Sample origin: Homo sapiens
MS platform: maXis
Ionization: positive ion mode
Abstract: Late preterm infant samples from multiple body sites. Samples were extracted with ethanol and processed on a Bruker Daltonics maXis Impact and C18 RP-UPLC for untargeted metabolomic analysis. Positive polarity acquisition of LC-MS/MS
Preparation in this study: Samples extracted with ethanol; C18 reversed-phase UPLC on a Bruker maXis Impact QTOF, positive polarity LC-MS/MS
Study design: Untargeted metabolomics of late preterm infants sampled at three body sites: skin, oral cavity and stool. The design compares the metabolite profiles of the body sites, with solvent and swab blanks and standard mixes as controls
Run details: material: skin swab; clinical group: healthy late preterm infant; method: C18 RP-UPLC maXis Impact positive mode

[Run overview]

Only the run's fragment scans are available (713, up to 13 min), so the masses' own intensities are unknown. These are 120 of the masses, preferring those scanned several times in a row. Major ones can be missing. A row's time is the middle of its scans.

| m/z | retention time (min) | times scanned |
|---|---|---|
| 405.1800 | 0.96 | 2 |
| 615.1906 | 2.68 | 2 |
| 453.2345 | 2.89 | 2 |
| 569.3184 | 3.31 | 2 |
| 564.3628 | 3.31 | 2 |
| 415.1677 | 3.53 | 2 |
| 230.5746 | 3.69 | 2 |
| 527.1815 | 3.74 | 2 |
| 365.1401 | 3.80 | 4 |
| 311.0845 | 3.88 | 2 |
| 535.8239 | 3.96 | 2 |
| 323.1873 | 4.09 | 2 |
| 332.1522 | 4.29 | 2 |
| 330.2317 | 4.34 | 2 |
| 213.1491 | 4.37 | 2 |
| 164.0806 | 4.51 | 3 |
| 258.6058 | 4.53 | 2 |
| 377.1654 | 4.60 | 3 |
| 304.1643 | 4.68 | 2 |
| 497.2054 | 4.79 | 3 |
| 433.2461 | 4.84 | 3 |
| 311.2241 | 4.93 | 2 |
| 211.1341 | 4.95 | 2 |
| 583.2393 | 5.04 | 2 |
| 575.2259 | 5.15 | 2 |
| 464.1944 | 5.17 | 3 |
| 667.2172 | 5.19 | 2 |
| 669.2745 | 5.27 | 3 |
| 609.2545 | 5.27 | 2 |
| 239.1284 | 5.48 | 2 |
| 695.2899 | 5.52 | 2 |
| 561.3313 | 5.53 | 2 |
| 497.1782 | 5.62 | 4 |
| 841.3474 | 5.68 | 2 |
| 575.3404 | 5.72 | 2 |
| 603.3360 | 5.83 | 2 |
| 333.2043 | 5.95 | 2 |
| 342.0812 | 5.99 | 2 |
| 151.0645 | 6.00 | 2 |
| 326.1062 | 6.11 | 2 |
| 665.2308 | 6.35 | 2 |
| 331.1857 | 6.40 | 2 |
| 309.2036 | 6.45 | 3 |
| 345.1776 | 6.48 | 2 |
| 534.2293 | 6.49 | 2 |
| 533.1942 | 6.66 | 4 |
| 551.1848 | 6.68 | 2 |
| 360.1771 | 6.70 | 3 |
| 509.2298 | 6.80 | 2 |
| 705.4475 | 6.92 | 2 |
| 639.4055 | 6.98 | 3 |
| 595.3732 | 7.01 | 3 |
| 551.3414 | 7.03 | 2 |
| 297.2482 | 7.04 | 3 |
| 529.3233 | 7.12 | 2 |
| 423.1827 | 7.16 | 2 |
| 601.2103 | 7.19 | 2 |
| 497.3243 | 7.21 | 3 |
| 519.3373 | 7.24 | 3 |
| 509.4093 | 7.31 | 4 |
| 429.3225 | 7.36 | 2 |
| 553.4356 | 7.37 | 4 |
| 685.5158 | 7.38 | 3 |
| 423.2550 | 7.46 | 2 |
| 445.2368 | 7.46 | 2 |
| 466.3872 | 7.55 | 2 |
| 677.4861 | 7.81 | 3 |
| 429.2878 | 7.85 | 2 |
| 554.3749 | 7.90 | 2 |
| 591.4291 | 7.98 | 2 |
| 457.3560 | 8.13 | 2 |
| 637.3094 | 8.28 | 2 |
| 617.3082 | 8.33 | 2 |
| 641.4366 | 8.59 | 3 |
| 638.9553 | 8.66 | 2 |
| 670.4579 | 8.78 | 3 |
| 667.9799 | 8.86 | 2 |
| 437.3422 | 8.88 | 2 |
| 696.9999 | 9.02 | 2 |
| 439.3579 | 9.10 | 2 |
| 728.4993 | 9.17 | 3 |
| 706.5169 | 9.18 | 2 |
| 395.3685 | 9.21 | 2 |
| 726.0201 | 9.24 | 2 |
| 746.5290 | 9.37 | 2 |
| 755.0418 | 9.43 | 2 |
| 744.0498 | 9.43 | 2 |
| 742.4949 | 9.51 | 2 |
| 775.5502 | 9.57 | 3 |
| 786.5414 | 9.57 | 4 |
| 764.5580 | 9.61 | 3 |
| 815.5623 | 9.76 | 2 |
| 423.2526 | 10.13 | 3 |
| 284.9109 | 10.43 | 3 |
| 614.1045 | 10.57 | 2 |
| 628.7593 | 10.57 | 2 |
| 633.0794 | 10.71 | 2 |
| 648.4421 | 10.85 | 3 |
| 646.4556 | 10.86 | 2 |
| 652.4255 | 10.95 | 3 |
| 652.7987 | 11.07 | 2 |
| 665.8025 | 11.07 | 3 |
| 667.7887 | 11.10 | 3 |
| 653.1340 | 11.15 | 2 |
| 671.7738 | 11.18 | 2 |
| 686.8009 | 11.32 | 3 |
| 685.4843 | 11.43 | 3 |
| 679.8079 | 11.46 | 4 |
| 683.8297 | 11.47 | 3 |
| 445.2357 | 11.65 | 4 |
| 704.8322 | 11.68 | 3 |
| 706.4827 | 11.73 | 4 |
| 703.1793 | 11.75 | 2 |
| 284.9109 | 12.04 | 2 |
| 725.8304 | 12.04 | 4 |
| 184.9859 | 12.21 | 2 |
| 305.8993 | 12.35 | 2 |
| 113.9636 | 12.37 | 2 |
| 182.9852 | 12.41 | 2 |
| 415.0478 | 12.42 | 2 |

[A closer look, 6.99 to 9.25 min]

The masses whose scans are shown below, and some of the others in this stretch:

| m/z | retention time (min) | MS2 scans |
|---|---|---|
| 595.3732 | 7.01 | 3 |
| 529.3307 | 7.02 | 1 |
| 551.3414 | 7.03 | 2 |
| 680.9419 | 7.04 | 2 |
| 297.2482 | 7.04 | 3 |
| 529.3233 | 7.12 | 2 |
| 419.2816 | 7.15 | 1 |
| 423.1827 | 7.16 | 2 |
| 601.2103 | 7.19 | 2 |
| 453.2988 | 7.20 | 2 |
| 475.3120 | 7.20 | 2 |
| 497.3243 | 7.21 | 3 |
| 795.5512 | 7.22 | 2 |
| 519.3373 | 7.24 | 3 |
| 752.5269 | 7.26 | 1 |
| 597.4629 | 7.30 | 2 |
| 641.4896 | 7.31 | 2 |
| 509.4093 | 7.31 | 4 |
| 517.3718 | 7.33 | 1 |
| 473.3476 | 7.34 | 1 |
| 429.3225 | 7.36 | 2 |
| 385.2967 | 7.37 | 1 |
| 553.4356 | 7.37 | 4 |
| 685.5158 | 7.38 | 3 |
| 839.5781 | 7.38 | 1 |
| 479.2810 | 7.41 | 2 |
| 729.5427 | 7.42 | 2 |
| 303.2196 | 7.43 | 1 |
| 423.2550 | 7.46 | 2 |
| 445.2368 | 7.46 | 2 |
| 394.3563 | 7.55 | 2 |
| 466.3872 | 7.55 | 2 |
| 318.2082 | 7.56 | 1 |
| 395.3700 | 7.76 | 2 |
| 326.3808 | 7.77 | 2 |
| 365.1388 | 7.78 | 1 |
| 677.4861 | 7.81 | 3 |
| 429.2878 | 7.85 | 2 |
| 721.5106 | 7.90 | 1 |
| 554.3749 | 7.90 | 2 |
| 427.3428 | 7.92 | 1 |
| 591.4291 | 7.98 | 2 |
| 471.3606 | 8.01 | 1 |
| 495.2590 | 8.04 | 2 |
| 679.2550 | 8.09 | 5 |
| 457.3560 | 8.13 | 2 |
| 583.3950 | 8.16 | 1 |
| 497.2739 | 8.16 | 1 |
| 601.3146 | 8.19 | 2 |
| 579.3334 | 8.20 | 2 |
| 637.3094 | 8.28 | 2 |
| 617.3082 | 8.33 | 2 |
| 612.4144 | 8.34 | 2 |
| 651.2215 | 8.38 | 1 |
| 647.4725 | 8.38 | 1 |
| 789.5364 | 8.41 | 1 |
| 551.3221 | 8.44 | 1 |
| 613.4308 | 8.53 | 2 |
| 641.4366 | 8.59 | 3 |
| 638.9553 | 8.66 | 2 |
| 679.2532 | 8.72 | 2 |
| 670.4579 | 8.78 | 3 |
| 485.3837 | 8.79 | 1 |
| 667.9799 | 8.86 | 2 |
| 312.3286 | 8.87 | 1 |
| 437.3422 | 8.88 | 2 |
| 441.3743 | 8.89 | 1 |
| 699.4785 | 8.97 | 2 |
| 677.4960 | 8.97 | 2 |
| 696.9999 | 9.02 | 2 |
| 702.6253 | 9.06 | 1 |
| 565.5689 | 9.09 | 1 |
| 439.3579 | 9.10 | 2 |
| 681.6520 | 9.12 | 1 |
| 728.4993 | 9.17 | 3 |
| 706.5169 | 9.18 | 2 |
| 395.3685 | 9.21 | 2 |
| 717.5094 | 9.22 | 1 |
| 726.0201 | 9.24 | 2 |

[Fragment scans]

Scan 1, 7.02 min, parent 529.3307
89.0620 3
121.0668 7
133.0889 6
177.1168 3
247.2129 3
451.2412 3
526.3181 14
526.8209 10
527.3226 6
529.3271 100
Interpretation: Best ion formula, uncertain: C26H51NaO7P+. This ion alone may not settle the call.

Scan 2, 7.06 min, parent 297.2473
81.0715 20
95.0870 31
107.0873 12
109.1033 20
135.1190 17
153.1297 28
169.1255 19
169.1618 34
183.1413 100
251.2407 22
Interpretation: Neutral losses: CH2O2 to 251.2407. Fragments with one fitting formula: 135.1190 C10H15+, 109.1033 C8H13+, 107.0873 C8H11+, 95.0870 C7H11+, 81.0715 C6H9+.

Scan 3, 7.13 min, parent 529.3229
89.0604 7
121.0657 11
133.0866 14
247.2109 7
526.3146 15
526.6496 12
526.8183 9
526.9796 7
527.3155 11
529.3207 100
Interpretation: Ion formula C26H51NaO7P+; adduct and structure open. This ion alone may not settle the call.

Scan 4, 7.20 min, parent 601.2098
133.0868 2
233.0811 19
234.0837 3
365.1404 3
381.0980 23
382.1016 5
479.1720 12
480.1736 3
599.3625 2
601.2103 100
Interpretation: Formula candidates: C22H37N2O17+ 0.14.

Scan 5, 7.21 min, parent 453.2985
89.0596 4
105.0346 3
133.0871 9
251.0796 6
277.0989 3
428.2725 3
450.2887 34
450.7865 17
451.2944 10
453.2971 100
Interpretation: Best ion formula, uncertain: C27H42NaO4+. This ion alone may not settle the call.

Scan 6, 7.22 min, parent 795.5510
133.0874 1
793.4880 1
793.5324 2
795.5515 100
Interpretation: Best ion formula, uncertain: C39H80NaO14+. This ion alone may not settle the call.

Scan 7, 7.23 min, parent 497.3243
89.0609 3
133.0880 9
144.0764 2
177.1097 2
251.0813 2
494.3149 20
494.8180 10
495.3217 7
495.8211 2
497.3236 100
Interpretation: Fragments with one fitting formula: 89.0609 C4H9O2+.

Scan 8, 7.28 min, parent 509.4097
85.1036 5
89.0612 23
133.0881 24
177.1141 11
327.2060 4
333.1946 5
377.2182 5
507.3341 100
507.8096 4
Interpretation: Best ion formula, uncertain: C27H57O8+. This scan alone may not settle the call. Much of the strong signal is not assigned to this ion.

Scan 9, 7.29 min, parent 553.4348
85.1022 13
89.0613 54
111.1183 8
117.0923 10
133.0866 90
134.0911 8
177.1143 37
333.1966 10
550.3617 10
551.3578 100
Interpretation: C29H61O9+; most likely C29H60O9 as [M+H]+. No structure assigned. (p = 0.88). Likely class: Organooxygen compounds. This scan alone may not settle the call.
Chance of each structure for C29H60O9 [M+H]+:
CCCCCCCCCCCCCOCCOCCOCCOCCOCCOCCOCCOCCO: 0.19
something else: 0.81
Annotated peaks:
m/z 85.1022 C6H13+
m/z 89.0613 C4H9O2+
m/z 111.1183 C8H15+
m/z 117.0923 C6H13O2+
m/z 133.0866 C6H13O3+
m/z 177.1143 C8H17O4+

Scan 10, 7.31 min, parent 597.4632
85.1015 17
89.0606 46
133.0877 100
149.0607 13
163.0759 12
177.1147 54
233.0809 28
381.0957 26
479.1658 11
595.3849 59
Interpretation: Best ion formula, uncertain: C31H65O10+. This scan alone may not settle the call.

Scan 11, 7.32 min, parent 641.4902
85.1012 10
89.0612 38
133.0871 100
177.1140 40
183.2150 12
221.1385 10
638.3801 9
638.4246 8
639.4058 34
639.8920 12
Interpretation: C33H69O11+; most likely C33H68O11 as [M+H]+. No structure assigned. (p = 0.84). Likely class: Organooxygen compounds. This scan alone may not settle the call.
Chance of each structure for C33H68O11 [M+H]+:
C13-Alcohol-10-ethoxylate, CCCCCCCCCCCCCOCCOCCOCCOCCOCCOCCOCCOCCOCCOCCO: 0.27
something else: 0.73
Annotated peaks:
m/z 85.1012 C6H13+
m/z 89.0612 C4H9O2+
m/z 133.0871 C6H13O3+
m/z 177.1140 C8H17O4+
m/z 221.1385 C10H21O5+

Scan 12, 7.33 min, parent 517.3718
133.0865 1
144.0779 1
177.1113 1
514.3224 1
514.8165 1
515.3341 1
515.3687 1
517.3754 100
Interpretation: Best ion formula, uncertain: C26H54NaO8+. This scan alone may not settle the call.

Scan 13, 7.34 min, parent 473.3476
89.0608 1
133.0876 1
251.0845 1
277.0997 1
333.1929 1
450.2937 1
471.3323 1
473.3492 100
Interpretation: Best ion formula, uncertain: C26H49O7+. This scan alone may not settle the call.

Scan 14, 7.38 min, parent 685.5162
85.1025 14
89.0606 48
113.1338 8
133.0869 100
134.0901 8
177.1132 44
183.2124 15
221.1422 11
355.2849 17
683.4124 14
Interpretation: C35H73O12+; most likely C35H72O12 as [M+H]+. No structure assigned. (p = 0.89). Likely class: Organooxygen compounds.
Chance of each structure for C35H72O12 [M+H]+:
CCCCCCCCCCCCCOCCOCCOCCOCCOCCOCCOCCOCCOCCOCCOCCO: 0.42
CC(C)CCCCCCCCCCOCCOCCOCCOCCOCCOCCOCCOCCOCCOCCOCCO: 0.05
something else: 0.53
Annotated peaks:
m/z 85.1025 C6H13+
m/z 89.0606 C4H9O2+
m/z 113.1338 C8H17+
m/z 133.0869 C6H13O3+
m/z 177.1132 C8H17O4+
m/z 183.2124 C13H27+
m/z 355.2849 C21H39O4+

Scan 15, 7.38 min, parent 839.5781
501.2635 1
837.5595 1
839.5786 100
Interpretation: Best ion formula, uncertain: C41H84NaO15+. This scan alone may not settle the call.

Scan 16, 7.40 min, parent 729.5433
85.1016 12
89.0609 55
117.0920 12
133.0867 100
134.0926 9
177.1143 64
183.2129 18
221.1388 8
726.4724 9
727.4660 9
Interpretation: Best ion formula, uncertain: C37H77O13+. This ion alone may not settle the call. (p = 0.78).
Annotated peaks:
m/z 85.1016 C6H13+
m/z 89.0609 C4H9O2+
m/z 117.0920 C6H13O2+
m/z 133.0867 C6H13O3+
m/z 177.1143 C8H17O4+
m/z 183.2129 C13H27+
m/z 221.1388 C10H21O5+

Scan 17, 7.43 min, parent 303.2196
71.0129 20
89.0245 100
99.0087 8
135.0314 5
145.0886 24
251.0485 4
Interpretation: C16H31O5+; most likely C16H30O5 as [M+H]+. No structure assigned. This scan alone may not settle the call. (p = 0.84).
Chance of each structure for C16H30O5 [M+H]+:
dibutyl 2-butoxybutanedioate, CCCCOC(=O)CC(OCCCC)C(=O)OCCCC: 0.47
bis(2-methylpropyl) 2-(2-methylpropoxy)butanedioate, CC(C)COC(=O)CC(OCC(C)C)C(=O)OCC(C)C: 0.08
something else: 0.45
Annotated peaks:
m/z 71.0129 C3H3O2+
m/z 89.0245 C3H5O3+
m/z 99.0087 C4H3O3+

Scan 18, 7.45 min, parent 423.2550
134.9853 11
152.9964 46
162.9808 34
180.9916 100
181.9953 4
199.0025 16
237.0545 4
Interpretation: [M+H]+ of C20H39O7P; best candidate, uncertain: dibutyl 2-dibutoxyphosphorylbutanedioate, CCCCOC(=O)CC(C(=O)OCCCC)P(=O)(OCCCC)OCCCC. This scan alone may not settle the call. (p = 0.52).
Chance of each structure for C20H39O7P [M+H]+:
dibutyl 2-dibutoxyphosphorylbutanedioate, CCCCOC(=O)CC(C(=O)OCCCC)P(=O)(OCCCC)OCCCC: 0.52
something else: 0.48
Annotated peaks:
m/z 134.9853 C3H4O4P+
m/z 152.9964 C3H6O5P+
m/z 162.9808 C4H4O5P+
m/z 180.9916 C4H6O6P+
m/z 237.0545 C8H14O6P+

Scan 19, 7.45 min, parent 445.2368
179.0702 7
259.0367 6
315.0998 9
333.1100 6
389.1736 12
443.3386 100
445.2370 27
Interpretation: Comes out with scan 18, and together they fit one molecule, C20H39O7P, as [M+H]+ there and [M+Na]+ here. That would make the ion C20H39NaO7P+.

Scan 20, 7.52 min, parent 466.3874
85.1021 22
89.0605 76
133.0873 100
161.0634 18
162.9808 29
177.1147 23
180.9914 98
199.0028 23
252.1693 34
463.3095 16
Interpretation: Fragments with one fitting formula: 89.0605 C4H9O2+, 85.1021 C6H13+. Often a marker: 89.0605 (polyethylene glycol unit); isomers are possible.

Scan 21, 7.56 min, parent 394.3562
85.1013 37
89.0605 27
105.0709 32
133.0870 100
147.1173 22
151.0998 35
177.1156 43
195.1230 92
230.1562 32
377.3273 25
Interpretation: C21H48NO5+; most likely C21H44O5 as [M+NH4]+. No structure assigned. (p = 0.90). Likely class: Organooxygen compounds. This scan alone may not settle the call.
Chance of each structure for C21H44O5 [M+NH4]+:
2-[2-[2-(2-tridecoxyethoxy)ethoxy]ethoxy]ethanol, CCCCCCCCCCCCCOCCOCCOCCOCCO: 0.12
2-[2-[2-(2-tridecan-7-yloxyethoxy)ethoxy]ethoxy]ethanol, CCCCCCC(CCCCCC)OCCOCCOCCOCCO: 0.06
CCCCCCCCCCCC(C)OCCOCCOCCOCCO (in silico): 0.04
something else: 0.78
Annotated peaks:
m/z 85.1013 C6H13+
m/z 105.0709 C8H9+
m/z 147.1173 C11H15+
m/z 195.1230 C8H19O5+
m/z 377.3273 C21H45O5+ (loss of NH3)

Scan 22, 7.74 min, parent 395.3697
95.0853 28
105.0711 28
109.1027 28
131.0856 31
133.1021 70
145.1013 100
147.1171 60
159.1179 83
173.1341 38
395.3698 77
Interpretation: Best ion formula, uncertain: C29H47+. (p = 0.88).
Chance of each structure:
Ikshusterol, CCC(CCC(C)C1CCC2C3C(O)C=C4CC(O)CCC4(C)C3CCC12C)C(C)C as [M+H-2H2O]+: 0.19
Stigmast-4-ene-3,6-diol, CCC(CCC(C)C1CCC2C3CC(O)C4=CC(O)CCC4(C)C3CCC12C)C(C)C as [M+H-2H2O]+: 0.04
CCC(CCC(C)C1CCC2C3C=CC4=CC=CCC4(C)C3CCC12C)C(C)C as [M+H]+: 0.04
something else: 0.73
Annotated peaks:
m/z 95.0853 C7H11+
m/z 105.0711 C8H9+
m/z 109.1027 C8H13+
m/z 131.0856 C10H11+
m/z 133.1021 C10H13+
m/z 145.1013 C11H13+
m/z 147.1171 C11H15+
m/z 159.1179 C12H15+
m/z 173.1341 C13H17+
m/z 395.3698 precursor

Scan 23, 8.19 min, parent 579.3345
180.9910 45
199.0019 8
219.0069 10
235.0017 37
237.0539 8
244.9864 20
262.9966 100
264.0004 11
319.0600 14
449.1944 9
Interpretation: C28H52O10P+; most likely C28H51O10P as [M+H]+. No structure assigned. This scan alone may not settle the call. (p = 0.72).
Chance of each structure for C28H51O10P [M+H]+:
CCCCOC(=O)CC(C(=O)OCCCC)P(=O)(OCCCC)C(CC(=O)OCCCC)C(=O)OCCCC (in silico): 0.13
something else: 0.87
Annotated peaks:
m/z 180.9910 C4H6O6P+
m/z 244.9864 C8H6O7P+
m/z 449.1944 C20H34O9P+

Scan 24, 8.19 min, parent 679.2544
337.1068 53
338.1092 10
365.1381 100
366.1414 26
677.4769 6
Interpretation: Formula candidates: C40H39O10+ 0.12.

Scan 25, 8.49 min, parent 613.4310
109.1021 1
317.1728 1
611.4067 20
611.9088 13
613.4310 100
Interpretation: Best ion formula, uncertain: C32H62NaO9+. This ion alone may not settle the call.

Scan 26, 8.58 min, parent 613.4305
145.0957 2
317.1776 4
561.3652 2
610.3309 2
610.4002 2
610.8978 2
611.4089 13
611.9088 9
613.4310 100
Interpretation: Ion formula C32H62NaO9+; adduct and structure open. This ion alone may not settle the call.

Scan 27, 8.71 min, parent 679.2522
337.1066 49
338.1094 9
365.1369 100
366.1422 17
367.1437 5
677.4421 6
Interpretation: Formula candidates: C40H39O10+ 0.16.

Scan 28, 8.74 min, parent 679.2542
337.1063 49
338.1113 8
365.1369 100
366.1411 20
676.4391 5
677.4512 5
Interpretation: Formula candidates: C40H39O10+ 0.18.

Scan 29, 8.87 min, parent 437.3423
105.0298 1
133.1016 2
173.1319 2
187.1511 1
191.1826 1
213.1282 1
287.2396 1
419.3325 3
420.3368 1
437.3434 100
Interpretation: Best ion formula, uncertain: C30H45O2+. (p = 0.79).
Annotated peaks:
m/z 133.1016 C10H13+
m/z 173.1319 C13H17+
m/z 213.1282 C15H17O+
m/z 287.2396 C20H31O+
m/z 419.3325 C30H43O+ (loss of H2O)
m/z 437.3434 precursor

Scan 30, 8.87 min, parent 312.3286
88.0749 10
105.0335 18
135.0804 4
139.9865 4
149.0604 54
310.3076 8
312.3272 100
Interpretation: Ion formula C20H42NO+; adduct and structure open. This scan alone may not settle the call.

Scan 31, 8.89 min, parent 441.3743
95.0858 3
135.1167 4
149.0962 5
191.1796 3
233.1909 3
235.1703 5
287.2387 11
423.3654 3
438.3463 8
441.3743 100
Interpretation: C30H49O2+; most likely C30H48O2 as [M+H]+. No structure assigned. This scan alone may not settle the call. (p = 0.71).
Chance of each structure for C30H48O2 [M+H]+:
11-oxo-alpha-amyrin, CC1CCC2(C)CCC3(C)C(=CC(=O)C4C5(C)CCC(O)C(C)(C)C5CCC43C)C2C1C: 0.12
11-oxo-beta-amyrin, CC1(C)CCC2(C)CCC3(C)C(=CC(=O)C4C5(C)CCC(O)C(C)(C)C5CCC43C)C2C1: 0.10
something else: 0.78
Annotated peaks:
m/z 95.0858 C7H11+
m/z 135.1167 C10H15+
m/z 149.0962 C10H13O+
m/z 191.1796 C14H23+
m/z 233.1909 C16H25O+
m/z 235.1703 C15H23O2+
m/z 287.2387 C20H31O+
m/z 423.3654 C30H47O+ (loss of H2O)
m/z 441.3743 precursor

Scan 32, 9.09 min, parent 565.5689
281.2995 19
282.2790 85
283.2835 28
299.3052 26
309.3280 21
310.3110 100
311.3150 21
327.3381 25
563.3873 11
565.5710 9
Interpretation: [M+H]+ of C36H72N2O2; probably N-[2-(hexadecanoylamino)ethyl]octadecanamide, CCCCCCCCCCCCCCCCCC(=O)NCCNC(=O)CCCCCCCCCCCCCCC or a near isomer. (p = 0.73).
Annotated peaks:
m/z 282.2790 C18H36NO+
m/z 299.3052 C18H39N2O+
m/z 309.3280 C20H41N2+
m/z 310.3110 C20H40NO+
m/z 327.3381 C20H43N2O+
m/z 565.5710 precursor

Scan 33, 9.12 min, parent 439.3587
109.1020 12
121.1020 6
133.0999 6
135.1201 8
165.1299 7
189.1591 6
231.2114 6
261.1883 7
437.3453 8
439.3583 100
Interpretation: Best ion formula, uncertain: C30H47O2+. (p = 0.51).
Annotated peaks:
m/z 109.1020 C8H13+
m/z 121.1020 C9H13+
m/z 133.0999 C10H13+
m/z 231.2114 C17H27+
m/z 261.1883 C17H25O2+
m/z 439.3583 precursor

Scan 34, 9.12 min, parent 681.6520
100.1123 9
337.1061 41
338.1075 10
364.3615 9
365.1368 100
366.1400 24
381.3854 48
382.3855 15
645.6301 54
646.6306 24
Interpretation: Ion formula C42H85N2O4+; adduct and structure open. This scan alone may not settle the call.

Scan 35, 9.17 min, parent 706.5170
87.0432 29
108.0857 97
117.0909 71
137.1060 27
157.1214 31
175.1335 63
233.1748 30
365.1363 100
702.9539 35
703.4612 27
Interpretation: Best ion formula, uncertain: C41H73NO6P+. This ion alone may not settle the call.

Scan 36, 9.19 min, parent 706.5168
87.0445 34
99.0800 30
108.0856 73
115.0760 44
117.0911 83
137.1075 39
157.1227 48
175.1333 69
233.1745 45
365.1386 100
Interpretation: Best ion formula, uncertain: C41H73NO6P+. This ion alone may not settle the call.

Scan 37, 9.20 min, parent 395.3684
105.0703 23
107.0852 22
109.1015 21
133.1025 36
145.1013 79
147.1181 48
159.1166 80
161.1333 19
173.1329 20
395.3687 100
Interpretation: Best ion formula, uncertain: C29H47+. (p = 0.88). Likely class: Steroids and steroid derivatives.
Chance of each structure:
Ikshusterol, CCC(CCC(C)C1CCC2C3C(O)C=C4CC(O)CCC4(C)C3CCC12C)C(C)C as [M+H-2H2O]+: 0.19
Stigmast-4-ene-3,6-diol, CCC(CCC(C)C1CCC2C3CC(O)C4=CC(O)CCC4(C)C3CCC12C)C(C)C as [M+H-2H2O]+: 0.04
CCC(CCC(C)C1CCC2C3C=CC4=CC=CCC4(C)C3CCC12C)C(C)C as [M+H]+: 0.04
something else: 0.73
Annotated peaks:
m/z 105.0703 C8H9+
m/z 107.0852 C8H11+
m/z 109.1015 C8H13+
m/z 133.1025 C10H13+
m/z 145.1013 C11H13+
m/z 147.1181 C11H15+
m/z 159.1166 C12H15+
m/z 161.1333 C12H17+
m/z 173.1329 C13H17+
m/z 395.3687 precursor

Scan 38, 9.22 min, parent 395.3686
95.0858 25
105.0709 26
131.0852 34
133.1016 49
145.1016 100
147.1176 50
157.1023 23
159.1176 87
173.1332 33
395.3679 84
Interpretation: Best ion formula, uncertain: C29H47+. (p = 0.88). Likely class: Steroids and steroid derivatives.
Chance of each structure:
Ikshusterol, CCC(CCC(C)C1CCC2C3C(O)C=C4CC(O)CCC4(C)C3CCC12C)C(C)C as [M+H-2H2O]+: 0.19
Stigmast-4-ene-3,6-diol, CCC(CCC(C)C1CCC2C3CC(O)C4=CC(O)CCC4(C)C3CCC12C)C(C)C as [M+H-2H2O]+: 0.04
CCC(CCC(C)C1CCC2C3C=CC4=CC=CCC4(C)C3CCC12C)C(C)C as [M+H]+: 0.04
something else: 0.73
Annotated peaks:
m/z 95.0858 C7H11+
m/z 105.0709 C8H9+
m/z 131.0852 C10H11+
m/z 133.1016 C10H13+
m/z 145.1016 C11H13+
m/z 147.1176 C11H15+
m/z 157.1023 C12H13+
m/z 159.1176 C12H15+
m/z 173.1332 C13H17+
m/z 395.3679 precursor

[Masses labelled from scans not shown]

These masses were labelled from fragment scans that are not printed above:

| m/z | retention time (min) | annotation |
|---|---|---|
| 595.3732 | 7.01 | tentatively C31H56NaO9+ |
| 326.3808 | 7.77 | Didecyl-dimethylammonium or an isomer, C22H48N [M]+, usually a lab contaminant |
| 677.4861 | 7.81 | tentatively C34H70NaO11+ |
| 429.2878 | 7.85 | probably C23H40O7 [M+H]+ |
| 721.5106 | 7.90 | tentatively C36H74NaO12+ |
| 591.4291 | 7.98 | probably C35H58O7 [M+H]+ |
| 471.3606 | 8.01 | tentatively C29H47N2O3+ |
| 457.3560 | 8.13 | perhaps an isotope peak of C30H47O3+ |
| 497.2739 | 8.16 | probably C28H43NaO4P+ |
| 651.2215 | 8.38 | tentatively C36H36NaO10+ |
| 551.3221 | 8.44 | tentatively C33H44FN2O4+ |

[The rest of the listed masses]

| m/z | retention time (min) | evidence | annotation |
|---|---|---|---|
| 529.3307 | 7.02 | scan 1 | tentatively C26H51NaO7P+ |
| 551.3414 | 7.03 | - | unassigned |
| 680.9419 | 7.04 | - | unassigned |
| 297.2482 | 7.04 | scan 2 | unassigned |
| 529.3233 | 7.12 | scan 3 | probably C26H51NaO7P+ |
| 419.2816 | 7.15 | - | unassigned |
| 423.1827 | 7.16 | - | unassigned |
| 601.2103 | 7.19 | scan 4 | unassigned |
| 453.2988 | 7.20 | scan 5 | tentatively C27H42NaO4+, in a PEG-type series, so probably a contaminant |
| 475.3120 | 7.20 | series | likely an ethoxylated polymer, in a series 44.026 Da apart in neutral mass |
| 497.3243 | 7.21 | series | likely an ethoxylated polymer, in a series 44.026 Da apart in neutral mass |
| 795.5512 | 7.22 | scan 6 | tentatively C39H80NaO14+ |
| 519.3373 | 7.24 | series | likely an ethoxylated polymer, in a series 44.026 Da apart in neutral mass |
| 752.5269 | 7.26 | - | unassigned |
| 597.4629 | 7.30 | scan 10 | tentatively C31H65O10+, in a PEG-type series, so probably a contaminant |
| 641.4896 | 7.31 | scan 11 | probably C33H68O11 [M+H]+, in a PEG-type series, so probably a contaminant |
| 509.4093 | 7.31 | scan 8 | tentatively C27H57O8+ (the spectrum may be mixed), in a PEG-type series, so probably a contaminant |
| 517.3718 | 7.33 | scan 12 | tentatively C26H54NaO8+ |
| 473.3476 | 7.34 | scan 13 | tentatively C26H49O7+ |
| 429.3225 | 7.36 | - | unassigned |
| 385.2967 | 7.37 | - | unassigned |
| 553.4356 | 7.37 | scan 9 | probably C29H60O9 [M+H]+, in a PEG-type series, so probably a contaminant |
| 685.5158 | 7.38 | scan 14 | probably C35H72O12 [M+H]+, in a PEG-type series, so probably a contaminant |
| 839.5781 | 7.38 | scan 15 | tentatively C41H84NaO15+ |
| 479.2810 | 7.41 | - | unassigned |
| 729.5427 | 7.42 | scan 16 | tentatively C37H77O13+, in a PEG-type series, so probably a contaminant |
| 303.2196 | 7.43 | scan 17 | probably C16H30O5 [M+H]+ |
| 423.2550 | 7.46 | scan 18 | tentatively dibutyl 2-dibutoxyphosphorylbutanedioate, C20H39O7P [M+H]+, usually a lab contaminant |
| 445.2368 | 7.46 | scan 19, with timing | probably [M+Na]+ of the molecule that gives 423.2550 (tentatively dibutyl 2-dibutoxyphosphorylbutanedioate), usually a lab contaminant |
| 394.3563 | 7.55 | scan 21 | probably C21H44O5 [M+NH4]+ |
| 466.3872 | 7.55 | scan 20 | unassigned |
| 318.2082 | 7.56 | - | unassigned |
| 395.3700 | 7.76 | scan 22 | tentatively C29H47+ |
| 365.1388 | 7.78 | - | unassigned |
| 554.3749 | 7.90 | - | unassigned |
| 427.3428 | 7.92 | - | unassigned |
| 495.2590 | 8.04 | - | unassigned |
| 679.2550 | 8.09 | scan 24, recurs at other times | unassigned (perhaps background, or a peak's tail) |
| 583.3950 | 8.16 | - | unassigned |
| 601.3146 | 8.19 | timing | probably [M+Na]+ of the molecule that gives 579.3334 (C28H51O10P) |
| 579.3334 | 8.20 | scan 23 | probably C28H51O10P [M+H]+ |
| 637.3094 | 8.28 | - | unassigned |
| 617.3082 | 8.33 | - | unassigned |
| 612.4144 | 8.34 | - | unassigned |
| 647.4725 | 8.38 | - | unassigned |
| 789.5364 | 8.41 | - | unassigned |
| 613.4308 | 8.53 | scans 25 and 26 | tentatively C32H62NaO9+ |
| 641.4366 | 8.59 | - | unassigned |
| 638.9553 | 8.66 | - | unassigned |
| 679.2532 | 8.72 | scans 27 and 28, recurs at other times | unassigned (perhaps background, or a peak's tail) |
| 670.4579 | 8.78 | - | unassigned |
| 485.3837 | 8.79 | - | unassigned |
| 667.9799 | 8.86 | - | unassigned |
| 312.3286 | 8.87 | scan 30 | probably C20H42NO+ |
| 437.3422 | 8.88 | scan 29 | tentatively C30H45O2+ |
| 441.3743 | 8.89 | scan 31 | probably C30H48O2 [M+H]+ |
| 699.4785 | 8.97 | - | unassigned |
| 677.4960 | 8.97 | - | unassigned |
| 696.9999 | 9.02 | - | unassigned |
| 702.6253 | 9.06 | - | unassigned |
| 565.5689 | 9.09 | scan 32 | likely N-[2-(hexadecanoylamino)ethyl]octadecanamide or an isomer, C36H72N2O2 [M+H]+, usually a lab contaminant |
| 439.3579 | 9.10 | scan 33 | tentatively C30H47O2+ |
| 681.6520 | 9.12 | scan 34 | probably C42H85N2O4+ |
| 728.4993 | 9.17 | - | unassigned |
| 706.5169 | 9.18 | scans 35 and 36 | tentatively C41H73NO6P+ |
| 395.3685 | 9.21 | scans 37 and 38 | tentatively C29H47+ |
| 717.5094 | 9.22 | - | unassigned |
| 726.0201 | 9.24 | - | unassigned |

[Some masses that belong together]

- At 7.46 min, 2 masses probably come from one molecule, tentatively dibutyl 2-dibutoxyphosphorylbutanedioate (C20H39O7P), usually a lab contaminant: 423.2550 [M+H]+ and 445.2368 [M+Na]+.
- At 8.20 min, 2 masses probably come from one molecule, C28H51O10P: 579.3334 [M+H]+ and 601.3146 [M+Na]+.